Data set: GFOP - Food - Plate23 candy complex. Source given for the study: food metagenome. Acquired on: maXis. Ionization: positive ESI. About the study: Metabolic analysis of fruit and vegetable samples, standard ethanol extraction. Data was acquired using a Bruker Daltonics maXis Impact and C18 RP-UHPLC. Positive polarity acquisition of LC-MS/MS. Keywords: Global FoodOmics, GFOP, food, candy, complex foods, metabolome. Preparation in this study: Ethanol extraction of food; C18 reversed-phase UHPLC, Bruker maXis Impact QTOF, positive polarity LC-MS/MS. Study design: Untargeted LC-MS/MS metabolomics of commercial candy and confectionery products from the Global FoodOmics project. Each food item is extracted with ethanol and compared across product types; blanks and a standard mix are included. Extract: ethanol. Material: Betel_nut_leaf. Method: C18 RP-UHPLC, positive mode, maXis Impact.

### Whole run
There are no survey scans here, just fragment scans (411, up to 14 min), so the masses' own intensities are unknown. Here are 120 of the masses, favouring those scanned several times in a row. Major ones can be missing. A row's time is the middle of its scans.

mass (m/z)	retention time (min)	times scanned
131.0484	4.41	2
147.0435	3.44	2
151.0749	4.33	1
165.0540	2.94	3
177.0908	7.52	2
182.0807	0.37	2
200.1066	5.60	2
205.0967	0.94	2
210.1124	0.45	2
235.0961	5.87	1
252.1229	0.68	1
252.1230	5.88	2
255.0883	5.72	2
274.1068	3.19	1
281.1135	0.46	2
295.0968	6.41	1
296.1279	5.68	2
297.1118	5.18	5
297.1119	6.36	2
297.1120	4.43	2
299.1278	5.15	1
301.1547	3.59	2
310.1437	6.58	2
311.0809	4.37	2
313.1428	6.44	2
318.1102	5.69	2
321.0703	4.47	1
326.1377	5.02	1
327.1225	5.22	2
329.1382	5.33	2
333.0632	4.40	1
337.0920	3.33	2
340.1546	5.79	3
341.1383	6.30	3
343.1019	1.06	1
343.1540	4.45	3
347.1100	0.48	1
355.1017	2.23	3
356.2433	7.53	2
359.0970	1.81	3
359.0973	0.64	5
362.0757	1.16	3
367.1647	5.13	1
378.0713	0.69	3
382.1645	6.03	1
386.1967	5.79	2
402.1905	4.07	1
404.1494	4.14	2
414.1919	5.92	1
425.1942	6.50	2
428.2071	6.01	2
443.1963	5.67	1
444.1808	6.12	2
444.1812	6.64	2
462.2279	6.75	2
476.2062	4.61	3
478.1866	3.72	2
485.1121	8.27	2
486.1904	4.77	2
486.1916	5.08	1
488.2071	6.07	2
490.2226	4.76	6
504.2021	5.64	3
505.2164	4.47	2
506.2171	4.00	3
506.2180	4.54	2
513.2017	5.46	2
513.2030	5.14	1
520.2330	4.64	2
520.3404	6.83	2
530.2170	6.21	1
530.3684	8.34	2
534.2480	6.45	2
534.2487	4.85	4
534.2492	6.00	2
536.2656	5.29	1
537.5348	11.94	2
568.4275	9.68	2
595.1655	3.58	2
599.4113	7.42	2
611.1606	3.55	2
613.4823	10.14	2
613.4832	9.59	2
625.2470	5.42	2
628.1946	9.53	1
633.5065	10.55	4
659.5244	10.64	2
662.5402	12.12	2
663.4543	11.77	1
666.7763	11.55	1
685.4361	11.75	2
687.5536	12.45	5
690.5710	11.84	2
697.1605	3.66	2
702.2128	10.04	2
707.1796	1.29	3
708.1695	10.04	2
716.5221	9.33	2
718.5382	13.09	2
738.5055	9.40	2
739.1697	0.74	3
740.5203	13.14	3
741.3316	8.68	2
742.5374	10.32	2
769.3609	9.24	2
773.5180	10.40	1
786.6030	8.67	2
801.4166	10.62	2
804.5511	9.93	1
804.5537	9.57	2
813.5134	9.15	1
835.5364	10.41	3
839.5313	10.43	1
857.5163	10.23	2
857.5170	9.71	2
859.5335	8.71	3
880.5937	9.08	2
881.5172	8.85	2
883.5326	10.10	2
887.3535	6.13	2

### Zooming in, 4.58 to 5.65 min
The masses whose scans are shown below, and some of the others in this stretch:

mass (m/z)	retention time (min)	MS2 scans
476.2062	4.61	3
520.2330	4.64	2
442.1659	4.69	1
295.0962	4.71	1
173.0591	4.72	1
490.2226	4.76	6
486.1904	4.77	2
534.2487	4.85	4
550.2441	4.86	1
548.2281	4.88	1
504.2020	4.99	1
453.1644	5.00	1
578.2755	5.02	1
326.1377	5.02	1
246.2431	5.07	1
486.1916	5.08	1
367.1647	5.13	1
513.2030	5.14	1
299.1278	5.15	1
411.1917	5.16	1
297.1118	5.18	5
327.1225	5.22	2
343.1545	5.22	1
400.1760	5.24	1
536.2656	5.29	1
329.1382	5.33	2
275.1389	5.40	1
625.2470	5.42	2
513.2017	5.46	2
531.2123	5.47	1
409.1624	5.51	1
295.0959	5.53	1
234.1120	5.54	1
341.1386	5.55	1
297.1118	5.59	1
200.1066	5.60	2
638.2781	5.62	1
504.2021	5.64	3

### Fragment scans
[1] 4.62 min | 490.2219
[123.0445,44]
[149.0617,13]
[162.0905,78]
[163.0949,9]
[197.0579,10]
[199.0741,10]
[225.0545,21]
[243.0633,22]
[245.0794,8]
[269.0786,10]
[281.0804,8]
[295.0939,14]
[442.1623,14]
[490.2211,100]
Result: Fragments with one fitting formula: 123.0445 C7H7O2+. Ranked ion formulas (unconfirmed): C21H36N3O8S+ 0.12.

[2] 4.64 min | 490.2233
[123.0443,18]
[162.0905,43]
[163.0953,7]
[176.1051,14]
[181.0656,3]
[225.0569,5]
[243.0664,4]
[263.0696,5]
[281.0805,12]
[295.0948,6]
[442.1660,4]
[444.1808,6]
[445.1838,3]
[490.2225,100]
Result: Mass differences fit C2H6O to 444.1808. Fragments with one fitting formula: 123.0443 C7H7O2+.

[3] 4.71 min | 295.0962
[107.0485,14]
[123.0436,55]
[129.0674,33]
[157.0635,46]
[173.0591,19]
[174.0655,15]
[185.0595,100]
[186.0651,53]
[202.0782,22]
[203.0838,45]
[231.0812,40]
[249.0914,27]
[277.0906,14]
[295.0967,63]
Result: The ion is C18H15O4+.
Annotated peaks:
m/z 107.0485 C7H7O+
m/z 123.0436 C7H7O2+
m/z 157.0635 C11H9O+
m/z 173.0591 C11H9O2+
m/z 185.0595 C12H9O2+
m/z 202.0782 C16H10+•
m/z 203.0838 C16H11+ loss of C2H4O4
m/z 249.0914 C17H13O2+ loss of CH2O2
m/z 295.0967 C18H15O4+ (precursor)

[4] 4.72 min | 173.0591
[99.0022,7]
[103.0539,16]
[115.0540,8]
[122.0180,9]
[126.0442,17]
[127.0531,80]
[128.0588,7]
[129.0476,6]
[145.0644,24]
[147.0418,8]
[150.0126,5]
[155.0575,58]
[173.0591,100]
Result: Best ion formula, uncertain: C11H9O2+. This spectrum alone may not be enough to confirm it.
Annotated peaks:
m/z 103.0539 C8H7+ loss of C3H2O2
m/z 115.0540 C9H7+ loss of C2H2O2
m/z 127.0531 C10H7+ loss of CH2O2
m/z 145.0644 C10H9O+ loss of CO
m/z 173.0591 C11H9O2+ (precursor)

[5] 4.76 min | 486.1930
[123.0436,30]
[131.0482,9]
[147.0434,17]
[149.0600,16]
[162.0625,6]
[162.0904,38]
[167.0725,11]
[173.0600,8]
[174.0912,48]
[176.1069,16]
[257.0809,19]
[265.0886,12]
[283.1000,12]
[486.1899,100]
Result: Ranked ion formulas (unconfirmed): C20H33NNaO11+ 0.20; C26H29FNO7+ 0.13; C26H32NO6S+ 0.09.

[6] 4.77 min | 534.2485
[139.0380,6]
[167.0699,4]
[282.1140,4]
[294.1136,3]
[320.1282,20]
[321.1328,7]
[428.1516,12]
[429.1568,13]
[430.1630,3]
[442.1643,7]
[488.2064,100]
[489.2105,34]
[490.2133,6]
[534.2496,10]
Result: C31H36NO7+; most likely C31H35NO7 as [M+H]+. No structure assigned.
Annotated peaks:
m/z 139.0380 C7H7O3+
m/z 320.1282 C20H18NO3+
m/z 429.1568 C26H23NO5+•
m/z 488.2064 C29H30NO6+ loss of C2H6O
m/z 534.2496 C31H36NO7+ (precursor)

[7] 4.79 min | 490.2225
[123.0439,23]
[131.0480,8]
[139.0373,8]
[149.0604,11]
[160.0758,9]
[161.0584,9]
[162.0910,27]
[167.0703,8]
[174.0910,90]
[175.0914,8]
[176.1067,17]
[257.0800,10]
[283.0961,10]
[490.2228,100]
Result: Fragments with one fitting formula: 167.0703 C9H11O3+, 123.0439 C7H7O2+.

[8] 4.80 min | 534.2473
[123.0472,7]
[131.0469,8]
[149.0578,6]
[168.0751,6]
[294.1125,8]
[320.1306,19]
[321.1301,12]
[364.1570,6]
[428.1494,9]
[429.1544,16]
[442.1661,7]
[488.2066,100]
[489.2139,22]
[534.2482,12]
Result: C31H36NO7+; most likely C31H35NO7 as [M+H]+. No structure assigned.
Annotated peaks:
m/z 294.1125 C18H16NO3+
m/z 429.1544 C26H23NO5+•
m/z 488.2066 C29H30NO6+ loss of C2H6O
m/z 489.2139 C29H31NO6+•
m/z 534.2482 C31H36NO7+ (precursor)

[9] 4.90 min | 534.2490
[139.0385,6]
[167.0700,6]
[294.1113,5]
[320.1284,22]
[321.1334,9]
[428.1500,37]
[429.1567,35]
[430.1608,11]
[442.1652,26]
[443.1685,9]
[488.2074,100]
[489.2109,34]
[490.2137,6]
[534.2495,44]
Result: C31H36NO7+; most likely C31H35NO7 as [M+H]+. No structure assigned.
Annotated peaks:
m/z 139.0385 C7H7O3+
m/z 167.0700 C9H11O3+
m/z 294.1113 C18H16NO3+
m/z 320.1284 C20H18NO3+
m/z 429.1567 C26H23NO5+•
m/z 488.2074 C29H30NO6+ loss of C2H6O
m/z 534.2495 C31H36NO7+ (precursor)

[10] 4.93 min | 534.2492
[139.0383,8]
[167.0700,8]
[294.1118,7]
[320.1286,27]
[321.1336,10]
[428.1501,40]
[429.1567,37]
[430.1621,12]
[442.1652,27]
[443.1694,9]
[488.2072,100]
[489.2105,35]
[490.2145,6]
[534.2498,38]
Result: C31H36NO7+; most likely C31H35NO7 as [M+H]+. No structure assigned.
Annotated peaks:
m/z 139.0383 C7H7O3+
m/z 167.0700 C9H11O3+
m/z 294.1118 C18H16NO3+
m/z 320.1286 C20H18NO3+
m/z 429.1567 C26H23NO5+•
m/z 488.2072 C29H30NO6+ loss of C2H6O
m/z 534.2498 C31H36NO7+ (precursor)

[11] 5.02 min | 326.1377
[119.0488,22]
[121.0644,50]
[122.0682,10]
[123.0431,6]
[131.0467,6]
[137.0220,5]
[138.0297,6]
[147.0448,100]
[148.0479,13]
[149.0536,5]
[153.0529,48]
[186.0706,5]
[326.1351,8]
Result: Fragments with one fitting formula: 121.0644 C8H9O+. Ranked ion formulas (unconfirmed): C11H24N3O6S+ 0.17.

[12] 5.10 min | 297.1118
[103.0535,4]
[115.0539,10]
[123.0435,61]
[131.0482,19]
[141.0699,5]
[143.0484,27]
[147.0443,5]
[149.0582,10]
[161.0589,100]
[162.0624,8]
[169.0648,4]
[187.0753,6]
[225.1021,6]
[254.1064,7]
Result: C18H17O4+; most likely C18H16O4 as [M+H]+. No structure assigned.
Possible structures for C18H16O4 [M+H]+ (probability):
5,6,6a,7-tetrahydrobenzo[a]anthracene-3,4,9,10-tetrol, Oc1cc2c(cc1O)CC1CCc3c(ccc(O)c3O)C1=C2 (23%)
Oc1ccc(C=CC=CC=Cc2ccc(O)c(O)c2)cc1O (15%)
not listed (62%)
Annotated peaks:
m/z 103.0535 C8H7+
m/z 115.0539 C9H7+
m/z 123.0435 C7H7O2+
m/z 131.0482 C9H7O+
m/z 141.0699 C11H9+
m/z 143.0484 C10H7O+
m/z 147.0443 C9H7O2+
m/z 161.0589 C10H9O2+
m/z 169.0648 C12H9O+
m/z 187.0753 C12H11O2+

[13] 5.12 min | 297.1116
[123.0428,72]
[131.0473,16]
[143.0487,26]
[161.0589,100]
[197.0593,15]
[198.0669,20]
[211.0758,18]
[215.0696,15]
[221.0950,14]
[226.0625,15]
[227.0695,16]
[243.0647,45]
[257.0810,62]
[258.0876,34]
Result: The ion is C18H17O4+.
Annotated peaks:
m/z 123.0428 C7H7O2+
m/z 143.0487 C10H7O+
m/z 161.0589 C10H9O2+
m/z 197.0593 C13H9O2+
m/z 198.0669 C13H10O2+•
m/z 211.0758 C14H11O2+ loss of C4H6O2
m/z 215.0696 C13H11O3+ loss of C5H6O
m/z 221.0950 C16H13O+ loss of C2H4O3
m/z 226.0625 C14H10O3+•
m/z 227.0695 C14H11O3+ loss of C4H6O
m/z 243.0647 C14H11O4+ loss of C4H6
m/z 257.0810 C15H13O4+ loss of C3H4
m/z 258.0876 C15H14O4+•

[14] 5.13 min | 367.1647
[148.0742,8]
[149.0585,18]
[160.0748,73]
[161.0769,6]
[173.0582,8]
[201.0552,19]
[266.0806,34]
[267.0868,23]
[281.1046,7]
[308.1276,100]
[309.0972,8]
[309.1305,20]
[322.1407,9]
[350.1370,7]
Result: C21H23N2O4+; most likely C21H22N2O4 as [M+H]+. No structure assigned.
Annotated peaks:
m/z 149.0585 C9H9O2+
m/z 160.0748 C10H10NO+
m/z 173.0582 C11H9O2+
m/z 266.0806 C16H12NO3+
m/z 267.0868 C16H13NO3+•
m/z 308.1276 C19H18NO3+ loss of C2H5NO
m/z 350.1370 C21H20NO4+ loss of NH3

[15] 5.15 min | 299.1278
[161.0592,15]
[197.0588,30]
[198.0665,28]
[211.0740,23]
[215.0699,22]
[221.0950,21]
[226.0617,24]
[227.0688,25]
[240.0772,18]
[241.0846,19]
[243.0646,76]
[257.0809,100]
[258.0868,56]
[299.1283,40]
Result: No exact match. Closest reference: Honokiol, C=CCc1ccc(O)c(-c2ccc(O)c(CC=C)c2)c1 ([M+H]+ 267.1380), shifted by +31.9898 (+O2). Formula C18H18O4, [M+H]+. Treat the relationship as a lead only.
Annotated peaks:
m/z 161.0592 C10H9O2+
m/z 197.0588 C13H9O2+
m/z 198.0665 C13H10O2+•
m/z 211.0740 C14H11O2+ loss of C4H8O2
m/z 215.0699 C13H11O3+ loss of C5H8O
m/z 221.0950 C16H13O+ loss of C2H6O3
m/z 227.0688 C14H11O3+ loss of C4H8O
m/z 240.0772 C15H12O3+•
m/z 241.0846 C15H13O3+ loss of C3H6O
m/z 243.0646 C14H11O4+ loss of C4H8
m/z 257.0809 C15H13O4+ loss of C3H6
m/z 258.0868 C15H14O4+•
m/z 299.1283 C18H19O4+ (precursor)

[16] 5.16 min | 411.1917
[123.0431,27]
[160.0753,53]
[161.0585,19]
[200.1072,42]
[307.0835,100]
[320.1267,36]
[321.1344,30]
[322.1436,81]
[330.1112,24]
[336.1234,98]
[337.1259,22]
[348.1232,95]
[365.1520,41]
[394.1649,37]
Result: C23H27N2O5+; most likely C23H26N2O5 as [M+H]+. No structure assigned.
Annotated peaks:
m/z 123.0431 C7H7O2+
m/z 160.0753 C10H10NO+
m/z 161.0585 C10H9O2+
m/z 200.1072 C13H14NO+
m/z 307.0835 C18H13NO4+•
m/z 320.1267 C20H18NO3+ loss of C3H9NO2
m/z 321.1344 C20H19NO3+•
m/z 322.1436 C20H20NO3+ loss of C3H7NO2
m/z 330.1112 C21H16NO3+
m/z 336.1234 C20H18NO4+ loss of C3H9NO
m/z 348.1232 C21H18NO4+
m/z 394.1649 C23H24NO5+ loss of NH3

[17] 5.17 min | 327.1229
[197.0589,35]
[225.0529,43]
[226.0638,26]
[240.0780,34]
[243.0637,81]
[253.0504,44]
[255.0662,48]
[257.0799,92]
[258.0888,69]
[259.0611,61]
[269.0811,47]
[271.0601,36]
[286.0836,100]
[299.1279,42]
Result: C19H19O5+; most likely C19H18O5 as [M+H]+. No structure assigned.
Annotated peaks:
m/z 197.0589 C13H9O2+
m/z 225.0529 C14H9O3+
m/z 240.0780 C15H12O3+•
m/z 243.0637 C14H11O4+ loss of C5H8O
m/z 257.0799 C15H13O4+ loss of C4H6O
m/z 258.0888 C15H14O4+•
m/z 269.0811 C16H13O4+ loss of C3H6O
m/z 271.0601 C15H11O5+ loss of C4H8
m/z 286.0836 C16H14O5+•
m/z 299.1279 C18H19O4+ loss of CO

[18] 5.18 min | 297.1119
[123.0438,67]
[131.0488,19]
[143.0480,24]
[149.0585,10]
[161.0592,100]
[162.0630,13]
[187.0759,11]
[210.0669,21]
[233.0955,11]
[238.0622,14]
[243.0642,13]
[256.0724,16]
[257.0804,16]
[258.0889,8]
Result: The ion is C18H17O4+.
Annotated peaks:
m/z 123.0438 C7H7O2+
m/z 131.0488 C9H7O+
m/z 143.0480 C10H7O+
m/z 149.0585 C9H9O2+
m/z 161.0592 C10H9O2+
m/z 210.0669 C14H10O2+•
m/z 233.0955 C17H13O+ loss of CH2O2 + H2O
m/z 238.0622 C15H10O3+•
m/z 243.0642 C14H11O4+ loss of C4H6
m/z 256.0724 C15H12O4+•
m/z 257.0804 C15H13O4+ loss of C3H4

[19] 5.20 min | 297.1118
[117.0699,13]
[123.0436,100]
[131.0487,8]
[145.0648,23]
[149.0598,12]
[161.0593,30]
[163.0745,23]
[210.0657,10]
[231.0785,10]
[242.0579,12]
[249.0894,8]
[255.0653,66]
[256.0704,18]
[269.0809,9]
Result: C18H17O4+; most likely C18H16O4 as [M+H]+. No structure assigned.
Annotated peaks:
m/z 117.0699 C9H9+
m/z 123.0436 C7H7O2+
m/z 131.0487 C9H7O+
m/z 145.0648 C10H9O+
m/z 149.0598 C9H9O2+
m/z 161.0593 C10H9O2+
m/z 163.0745 C10H11O2+
m/z 210.0657 C14H10O2+•
m/z 231.0785 C17H11O+
m/z 242.0579 C14H10O4+•
m/z 249.0894 C17H13O2+ loss of CH4O2
m/z 255.0653 C15H11O4+ loss of C3H6
m/z 269.0809 C16H13O4+ loss of C2H4

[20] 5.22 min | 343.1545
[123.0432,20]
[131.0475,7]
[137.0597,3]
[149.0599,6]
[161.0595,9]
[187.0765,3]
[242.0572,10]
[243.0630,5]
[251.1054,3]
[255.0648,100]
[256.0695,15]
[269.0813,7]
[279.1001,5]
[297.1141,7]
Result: Best ion formula, uncertain: C20H23O5+.
Annotated peaks:
m/z 123.0432 C7H7O2+
m/z 149.0599 C9H9O2+
m/z 161.0595 C10H9O2+
m/z 255.0648 C15H11O4+ loss of C5H12O
m/z 269.0813 C16H13O4+ loss of C4H10O
m/z 279.1001 C18H15O3+

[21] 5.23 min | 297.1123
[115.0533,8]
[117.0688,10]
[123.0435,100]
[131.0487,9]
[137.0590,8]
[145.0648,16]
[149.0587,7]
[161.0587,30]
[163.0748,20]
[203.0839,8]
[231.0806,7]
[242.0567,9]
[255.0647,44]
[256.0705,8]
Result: The ion is C18H17O4+.
Annotated peaks:
m/z 115.0533 C9H7+
m/z 117.0688 C9H9+
m/z 123.0435 C7H7O2+
m/z 131.0487 C9H7O+
m/z 137.0590 C8H9O2+
m/z 145.0648 C10H9O+
m/z 149.0587 C9H9O2+
m/z 161.0587 C10H9O2+
m/z 163.0748 C10H11O2+
m/z 203.0839 C16H11+ loss of C2H6O4
m/z 231.0806 C17H11O+
m/z 255.0647 C15H11O4+ loss of C3H6

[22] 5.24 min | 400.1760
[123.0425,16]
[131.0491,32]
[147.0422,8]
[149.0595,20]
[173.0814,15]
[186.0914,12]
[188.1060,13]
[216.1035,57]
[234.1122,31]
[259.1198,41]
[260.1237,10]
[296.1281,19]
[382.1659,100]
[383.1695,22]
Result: Best ion formula, uncertain: C22H26NO6+.

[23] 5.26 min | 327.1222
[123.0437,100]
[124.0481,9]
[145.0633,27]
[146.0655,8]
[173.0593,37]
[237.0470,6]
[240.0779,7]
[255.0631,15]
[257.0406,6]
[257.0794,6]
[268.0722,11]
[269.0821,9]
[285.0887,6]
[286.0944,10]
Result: The ion is C19H19O5+.
Annotated peaks:
m/z 123.0437 C7H7O2+
m/z 173.0593 C11H9O2+
m/z 255.0631 C15H11O4+ loss of C4H8O
m/z 257.0794 C15H13O4+ loss of C4H6O
m/z 268.0722 C16H12O4+•

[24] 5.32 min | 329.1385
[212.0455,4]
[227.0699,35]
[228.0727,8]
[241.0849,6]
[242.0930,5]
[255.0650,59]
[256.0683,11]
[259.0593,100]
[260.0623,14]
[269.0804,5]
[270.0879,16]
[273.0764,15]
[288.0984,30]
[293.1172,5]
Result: The ion is C19H21O5+.
Annotated peaks:
m/z 227.0699 C14H11O3+
m/z 241.0849 C15H13O3+ loss of C4H8O2
m/z 255.0650 C15H11O4+ loss of C4H10O
m/z 259.0593 C14H11O5+ loss of C5H10
m/z 269.0804 C16H13O4+ loss of C3H8O
m/z 270.0879 C16H14O4+•
m/z 273.0764 C15H13O5+ loss of C4H8
m/z 288.0984 C16H16O5+•
m/z 293.1172 C19H17O3+ loss of 2 H2O

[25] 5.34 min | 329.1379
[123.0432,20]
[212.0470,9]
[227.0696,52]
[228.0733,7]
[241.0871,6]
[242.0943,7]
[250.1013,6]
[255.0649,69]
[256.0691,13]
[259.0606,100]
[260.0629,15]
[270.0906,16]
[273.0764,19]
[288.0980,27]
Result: The ion is C19H21O5+.
Annotated peaks:
m/z 123.0432 C7H7O2+
m/z 227.0696 C14H11O3+
m/z 255.0649 C15H11O4+ loss of C4H10O
m/z 259.0606 C14H11O5+ loss of C5H10
m/z 273.0764 C15H13O5+ loss of C4H8
m/z 288.0980 C16H16O5+•

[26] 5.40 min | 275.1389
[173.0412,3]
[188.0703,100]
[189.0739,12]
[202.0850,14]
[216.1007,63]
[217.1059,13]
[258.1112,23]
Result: C15H19N2O3+; most likely C15H18N2O3 as [M+H]+. No structure assigned.
Annotated peaks:
m/z 188.0703 C11H10NO2+ loss of C4H9NO
m/z 202.0850 C12H12NO2+ loss of C3H7NO
m/z 216.1007 C13H14NO2+ loss of C2H5NO
m/z 258.1112 C15H16NO3+ loss of NH3

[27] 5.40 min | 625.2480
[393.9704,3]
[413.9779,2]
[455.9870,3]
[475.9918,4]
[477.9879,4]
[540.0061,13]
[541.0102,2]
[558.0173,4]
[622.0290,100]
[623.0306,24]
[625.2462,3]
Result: Best ion formula, uncertain: C30H41O14+. Much of the strong signal is not assigned to this ion.

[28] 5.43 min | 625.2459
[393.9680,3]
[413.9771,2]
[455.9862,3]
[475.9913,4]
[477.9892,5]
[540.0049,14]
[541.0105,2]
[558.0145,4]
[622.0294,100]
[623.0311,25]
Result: Best ion formula, uncertain: C30H41O14+. A better scan would help confirm this. Much of the strong signal is not assigned to this ion.

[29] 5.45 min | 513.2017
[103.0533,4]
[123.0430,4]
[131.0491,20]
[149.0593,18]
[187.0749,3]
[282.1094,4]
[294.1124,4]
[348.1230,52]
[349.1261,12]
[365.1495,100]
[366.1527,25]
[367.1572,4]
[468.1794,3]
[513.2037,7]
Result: Ranked ion formulas (unconfirmed): C22H33N4O8S+ 0.43; C20H38N2O9PS+ 0.22.

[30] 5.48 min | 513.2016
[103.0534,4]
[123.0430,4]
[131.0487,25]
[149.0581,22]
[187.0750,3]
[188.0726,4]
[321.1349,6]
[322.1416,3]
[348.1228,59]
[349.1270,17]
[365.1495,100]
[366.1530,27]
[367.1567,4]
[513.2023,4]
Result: Ranked ion formulas (unconfirmed): C22H33N4O8S+ 0.40.

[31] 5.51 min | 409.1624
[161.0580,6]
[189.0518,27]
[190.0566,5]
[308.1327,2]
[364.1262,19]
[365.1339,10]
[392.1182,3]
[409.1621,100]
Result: Best ion formula, uncertain: C22H26NaO6+.
Annotated peaks:
m/z 189.0518 C9H10NaO3+
m/z 364.1262 C20H21NaO5+•
m/z 365.1339 C20H22NaO5+ loss of C2H4O
m/z 409.1621 C22H26NaO6+ (precursor)

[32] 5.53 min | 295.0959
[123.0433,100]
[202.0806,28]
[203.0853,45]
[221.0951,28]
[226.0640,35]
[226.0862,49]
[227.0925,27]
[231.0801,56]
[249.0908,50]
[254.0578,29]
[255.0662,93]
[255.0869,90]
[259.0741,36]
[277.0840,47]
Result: Mass differences fit H2O to 277.0840, 2 H2O to 259.0741, CH2O2 to 249.0908, CH2O2 + H2O to 231.0801.

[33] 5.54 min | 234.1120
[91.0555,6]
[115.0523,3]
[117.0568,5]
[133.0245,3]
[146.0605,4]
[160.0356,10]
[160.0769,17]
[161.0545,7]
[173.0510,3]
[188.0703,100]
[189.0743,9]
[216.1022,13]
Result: C13H16NO3+; most likely C13H15NO3 as [M+H]+. No structure assigned.
Possible structures for C13H15NO3 [M+H]+ (probability):
Mecarbinate, CCOC(=O)c1c(C)n(C)c2ccc(O)cc12 (15%)
ethyl 3-(5-hydroxy-1H-indol-3-yl)propanoate, CCOC(=O)CCc1c[nH]c2ccc(O)cc12 (7%)
ethyl (Z)-4-(4-methylanilino)-4-oxobut-2-enoate, CCOC(=O)C=CC(=O)Nc1ccc(C)cc1 (5%)
not listed (73%)
Annotated peaks:
m/z 146.0605 C9H8NO+ loss of C4H8O2
m/z 188.0703 C11H10NO2+ loss of C2H6O
m/z 216.1022 C13H14NO2+ loss of H2O

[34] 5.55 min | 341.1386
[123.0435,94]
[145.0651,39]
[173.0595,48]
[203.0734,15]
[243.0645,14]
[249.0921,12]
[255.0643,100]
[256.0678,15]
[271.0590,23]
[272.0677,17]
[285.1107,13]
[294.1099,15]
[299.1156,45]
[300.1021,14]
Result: Best ion formula, uncertain: C20H21O5+.
Possible structures for C20H20O5 [M+H]+ (probability):
CC1(C)Oc2ccc3c(c2CC1O)OC1c2ccc(O)cc2OCC31 (19%)
CC(C)=CCC12COc3cc(O)ccc3C1Oc1cc(O)c(O)cc12 (8%)
not listed (73%)
Annotated peaks:
m/z 123.0435 C7H7O2+
m/z 145.0651 C10H9O+
m/z 173.0595 C11H9O2+
m/z 243.0645 C14H11O4+ loss of C6H10O
m/z 255.0643 C15H11O4+ loss of C5H10O
m/z 271.0590 C15H11O5+ loss of C5H10
m/z 272.0677 C15H12O5+•
m/z 285.1107 C17H17O4+ loss of C3H4O

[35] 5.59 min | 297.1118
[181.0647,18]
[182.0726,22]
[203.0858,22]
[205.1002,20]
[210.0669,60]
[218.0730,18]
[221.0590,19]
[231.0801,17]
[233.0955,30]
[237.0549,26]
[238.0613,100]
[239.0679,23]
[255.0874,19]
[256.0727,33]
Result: The ion is C18H17O4+.
Annotated peaks:
m/z 181.0647 C13H9O+
m/z 182.0726 C13H10O+•
m/z 203.0858 C16H11+ loss of C2H6O4
m/z 205.1002 C16H13+ loss of C2H4O4
m/z 210.0669 C14H10O2+•
m/z 218.0730 C16H10O+•
m/z 221.0590 C15H9O2+ loss of C3H8O2
m/z 231.0801 C17H11O+
m/z 233.0955 C17H13O+ loss of CH2O2 + H2O
m/z 237.0549 C15H9O3+ loss of C3H8O
m/z 238.0613 C15H10O3+•
m/z 256.0727 C15H12O4+•

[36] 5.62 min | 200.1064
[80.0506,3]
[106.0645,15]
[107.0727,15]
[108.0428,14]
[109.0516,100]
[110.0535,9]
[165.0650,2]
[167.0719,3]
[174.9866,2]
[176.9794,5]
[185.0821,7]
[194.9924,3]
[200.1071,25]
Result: [M+H]+ of C13H13NO; a weak lead is 3-(4-methylanilino)phenol, Cc1ccc(Nc2cccc(O)c2)cc1 or something close to it. Class: Benzene and substituted derivatives.
Annotated peaks:
m/z 106.0645 C7H8N+ loss of C6H6O
m/z 107.0727 C7H9N+•
m/z 109.0516 C6H7NO+•
m/z 200.1071 C13H14NO+ (precursor)

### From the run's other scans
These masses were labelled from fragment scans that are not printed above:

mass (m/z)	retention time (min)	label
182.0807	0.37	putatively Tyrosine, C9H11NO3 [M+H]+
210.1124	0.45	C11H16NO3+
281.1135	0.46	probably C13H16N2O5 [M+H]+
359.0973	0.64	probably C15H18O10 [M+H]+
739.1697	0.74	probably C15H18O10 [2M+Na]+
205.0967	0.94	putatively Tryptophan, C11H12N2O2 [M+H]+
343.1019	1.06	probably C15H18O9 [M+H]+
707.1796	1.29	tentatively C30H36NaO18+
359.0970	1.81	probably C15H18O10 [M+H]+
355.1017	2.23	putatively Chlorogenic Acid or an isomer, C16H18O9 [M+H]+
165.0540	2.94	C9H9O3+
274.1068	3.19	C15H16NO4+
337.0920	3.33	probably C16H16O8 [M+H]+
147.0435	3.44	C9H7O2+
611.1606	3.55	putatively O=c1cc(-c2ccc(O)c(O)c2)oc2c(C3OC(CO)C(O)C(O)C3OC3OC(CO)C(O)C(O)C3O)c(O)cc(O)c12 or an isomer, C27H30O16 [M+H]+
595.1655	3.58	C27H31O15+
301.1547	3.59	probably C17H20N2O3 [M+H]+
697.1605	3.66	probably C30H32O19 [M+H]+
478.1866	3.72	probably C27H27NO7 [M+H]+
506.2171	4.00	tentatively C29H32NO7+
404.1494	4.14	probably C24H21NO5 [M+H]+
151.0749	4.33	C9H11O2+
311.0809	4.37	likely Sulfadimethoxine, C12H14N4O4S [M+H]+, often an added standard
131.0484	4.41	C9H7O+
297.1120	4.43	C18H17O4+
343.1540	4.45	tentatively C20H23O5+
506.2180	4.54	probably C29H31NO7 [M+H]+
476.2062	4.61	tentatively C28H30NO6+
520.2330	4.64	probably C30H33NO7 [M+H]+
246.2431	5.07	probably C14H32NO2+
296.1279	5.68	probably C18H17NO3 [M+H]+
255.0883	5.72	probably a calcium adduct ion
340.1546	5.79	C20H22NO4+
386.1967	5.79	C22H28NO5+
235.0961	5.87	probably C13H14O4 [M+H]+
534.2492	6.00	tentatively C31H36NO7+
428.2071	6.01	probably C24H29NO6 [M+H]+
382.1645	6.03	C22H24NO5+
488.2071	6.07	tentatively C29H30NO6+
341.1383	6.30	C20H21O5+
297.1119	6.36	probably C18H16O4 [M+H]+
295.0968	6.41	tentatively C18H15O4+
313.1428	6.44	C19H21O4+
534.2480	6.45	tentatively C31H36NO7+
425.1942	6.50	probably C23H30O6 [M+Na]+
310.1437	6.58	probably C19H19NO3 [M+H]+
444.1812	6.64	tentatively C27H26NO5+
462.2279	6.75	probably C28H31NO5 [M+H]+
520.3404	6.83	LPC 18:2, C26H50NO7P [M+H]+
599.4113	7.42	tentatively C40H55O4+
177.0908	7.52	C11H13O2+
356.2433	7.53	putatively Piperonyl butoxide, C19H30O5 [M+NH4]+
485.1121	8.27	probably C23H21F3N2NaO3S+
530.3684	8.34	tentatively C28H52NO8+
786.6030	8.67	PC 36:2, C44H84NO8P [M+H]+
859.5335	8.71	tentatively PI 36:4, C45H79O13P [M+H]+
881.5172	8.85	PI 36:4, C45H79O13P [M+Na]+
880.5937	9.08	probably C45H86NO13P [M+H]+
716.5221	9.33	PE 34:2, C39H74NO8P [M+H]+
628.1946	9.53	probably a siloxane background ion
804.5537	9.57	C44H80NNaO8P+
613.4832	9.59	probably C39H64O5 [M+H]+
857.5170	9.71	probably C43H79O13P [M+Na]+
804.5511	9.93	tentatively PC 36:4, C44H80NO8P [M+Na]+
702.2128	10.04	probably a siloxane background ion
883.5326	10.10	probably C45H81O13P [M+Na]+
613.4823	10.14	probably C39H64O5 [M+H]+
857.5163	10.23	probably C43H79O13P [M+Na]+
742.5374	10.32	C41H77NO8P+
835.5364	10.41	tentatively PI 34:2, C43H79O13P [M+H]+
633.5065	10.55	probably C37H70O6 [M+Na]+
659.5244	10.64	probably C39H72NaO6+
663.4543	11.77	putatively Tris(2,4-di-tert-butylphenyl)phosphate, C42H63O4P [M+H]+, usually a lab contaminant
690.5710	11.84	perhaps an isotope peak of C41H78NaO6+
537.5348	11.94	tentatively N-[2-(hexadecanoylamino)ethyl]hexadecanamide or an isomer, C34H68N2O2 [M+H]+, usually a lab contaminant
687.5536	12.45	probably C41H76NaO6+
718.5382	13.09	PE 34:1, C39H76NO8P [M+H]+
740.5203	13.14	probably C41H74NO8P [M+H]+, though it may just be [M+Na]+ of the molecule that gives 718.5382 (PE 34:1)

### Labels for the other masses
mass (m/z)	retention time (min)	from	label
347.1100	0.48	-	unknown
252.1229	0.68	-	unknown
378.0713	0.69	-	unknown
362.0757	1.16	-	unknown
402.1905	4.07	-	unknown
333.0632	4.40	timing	probably [M+Na]+ of the molecule that gives 311.0809 (likely Sulfadimethoxine), often an added standard
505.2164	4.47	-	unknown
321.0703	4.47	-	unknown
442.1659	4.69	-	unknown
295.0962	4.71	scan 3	C18H15O4+
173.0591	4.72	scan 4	tentatively C11H9O2+
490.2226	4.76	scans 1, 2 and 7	unknown
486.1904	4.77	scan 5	unknown
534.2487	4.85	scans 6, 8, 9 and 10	probably C31H35NO7 [M+H]+
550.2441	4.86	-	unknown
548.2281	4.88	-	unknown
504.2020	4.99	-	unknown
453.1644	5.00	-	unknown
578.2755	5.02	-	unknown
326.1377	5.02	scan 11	unknown
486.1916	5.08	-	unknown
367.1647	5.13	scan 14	probably C21H22N2O4 [M+H]+
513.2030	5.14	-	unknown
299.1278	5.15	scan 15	probably C18H18O4 [M+H]+
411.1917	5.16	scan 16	probably C23H26N2O5 [M+H]+
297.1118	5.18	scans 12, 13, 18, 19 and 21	probably C18H16O4 [M+H]+
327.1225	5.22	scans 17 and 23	probably C19H18O5 [M+H]+
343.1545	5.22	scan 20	tentatively C20H23O5+
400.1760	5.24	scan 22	tentatively C22H26NO6+
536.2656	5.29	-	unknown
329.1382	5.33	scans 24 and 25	C19H21O5+
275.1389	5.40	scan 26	probably C15H18N2O3 [M+H]+
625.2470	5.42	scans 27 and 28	tentatively C30H41O14+ (the spectrum may be mixed)
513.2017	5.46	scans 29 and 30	unknown
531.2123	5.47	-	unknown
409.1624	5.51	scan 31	tentatively C22H26NaO6+
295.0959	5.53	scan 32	unknown
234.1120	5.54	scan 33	probably C13H15NO3 [M+H]+
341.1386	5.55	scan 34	tentatively C20H21O5+
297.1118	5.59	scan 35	C18H17O4+
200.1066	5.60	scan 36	tentatively 3-(4-methylanilino)phenol or an isomer, C13H13NO [M+H]+
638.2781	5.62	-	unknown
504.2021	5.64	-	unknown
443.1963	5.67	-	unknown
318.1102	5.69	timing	probably [M+Na]+ of the molecule that gives 296.1279 (C18H17NO3)
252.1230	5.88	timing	probably [M+NH4]+ of the molecule that gives 235.0961 (C13H14O4)
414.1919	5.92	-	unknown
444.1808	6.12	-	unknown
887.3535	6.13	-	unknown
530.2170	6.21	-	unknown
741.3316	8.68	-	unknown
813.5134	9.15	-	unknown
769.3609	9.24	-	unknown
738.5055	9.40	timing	probably [M+Na]+ of the molecule that gives 716.5221 (PE 34:2)
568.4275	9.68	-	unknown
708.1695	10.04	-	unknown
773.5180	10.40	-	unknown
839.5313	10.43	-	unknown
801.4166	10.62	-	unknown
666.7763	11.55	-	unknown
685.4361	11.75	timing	probably [M+Na]+ of the molecule that gives 663.4543 (putatively Tris(2,4-di-tert-butylphenyl)phosphate), usually a lab contaminant
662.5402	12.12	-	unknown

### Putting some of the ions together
- At 4.37 min, 2 masses probably come from one molecule, likely Sulfadimethoxine (C12H14N4O4S), often an added standard: 311.0809 [M+H]+ and 333.0632 [M+Na]+.
- At 5.68 min, 2 masses probably come from one molecule, C18H17NO3: 296.1279 [M+H]+ and 318.1102 [M+Na]+.
- At 5.87 min, 2 masses probably come from one molecule, C13H14O4: 235.0961 [M+H]+ and 252.1230 [M+NH4]+.
- At 9.33 min, 2 masses probably come from one molecule, PE 34:2 (C39H74NO8P): 716.5221 [M+H]+ and 738.5055 [M+Na]+.
- At 11.77 min, 2 masses probably come from one molecule, putatively Tris(2,4-di-tert-butylphenyl)phosphate (C42H63O4P), usually a lab contaminant: 663.4543 [M+H]+ and 685.4361 [M+Na]+.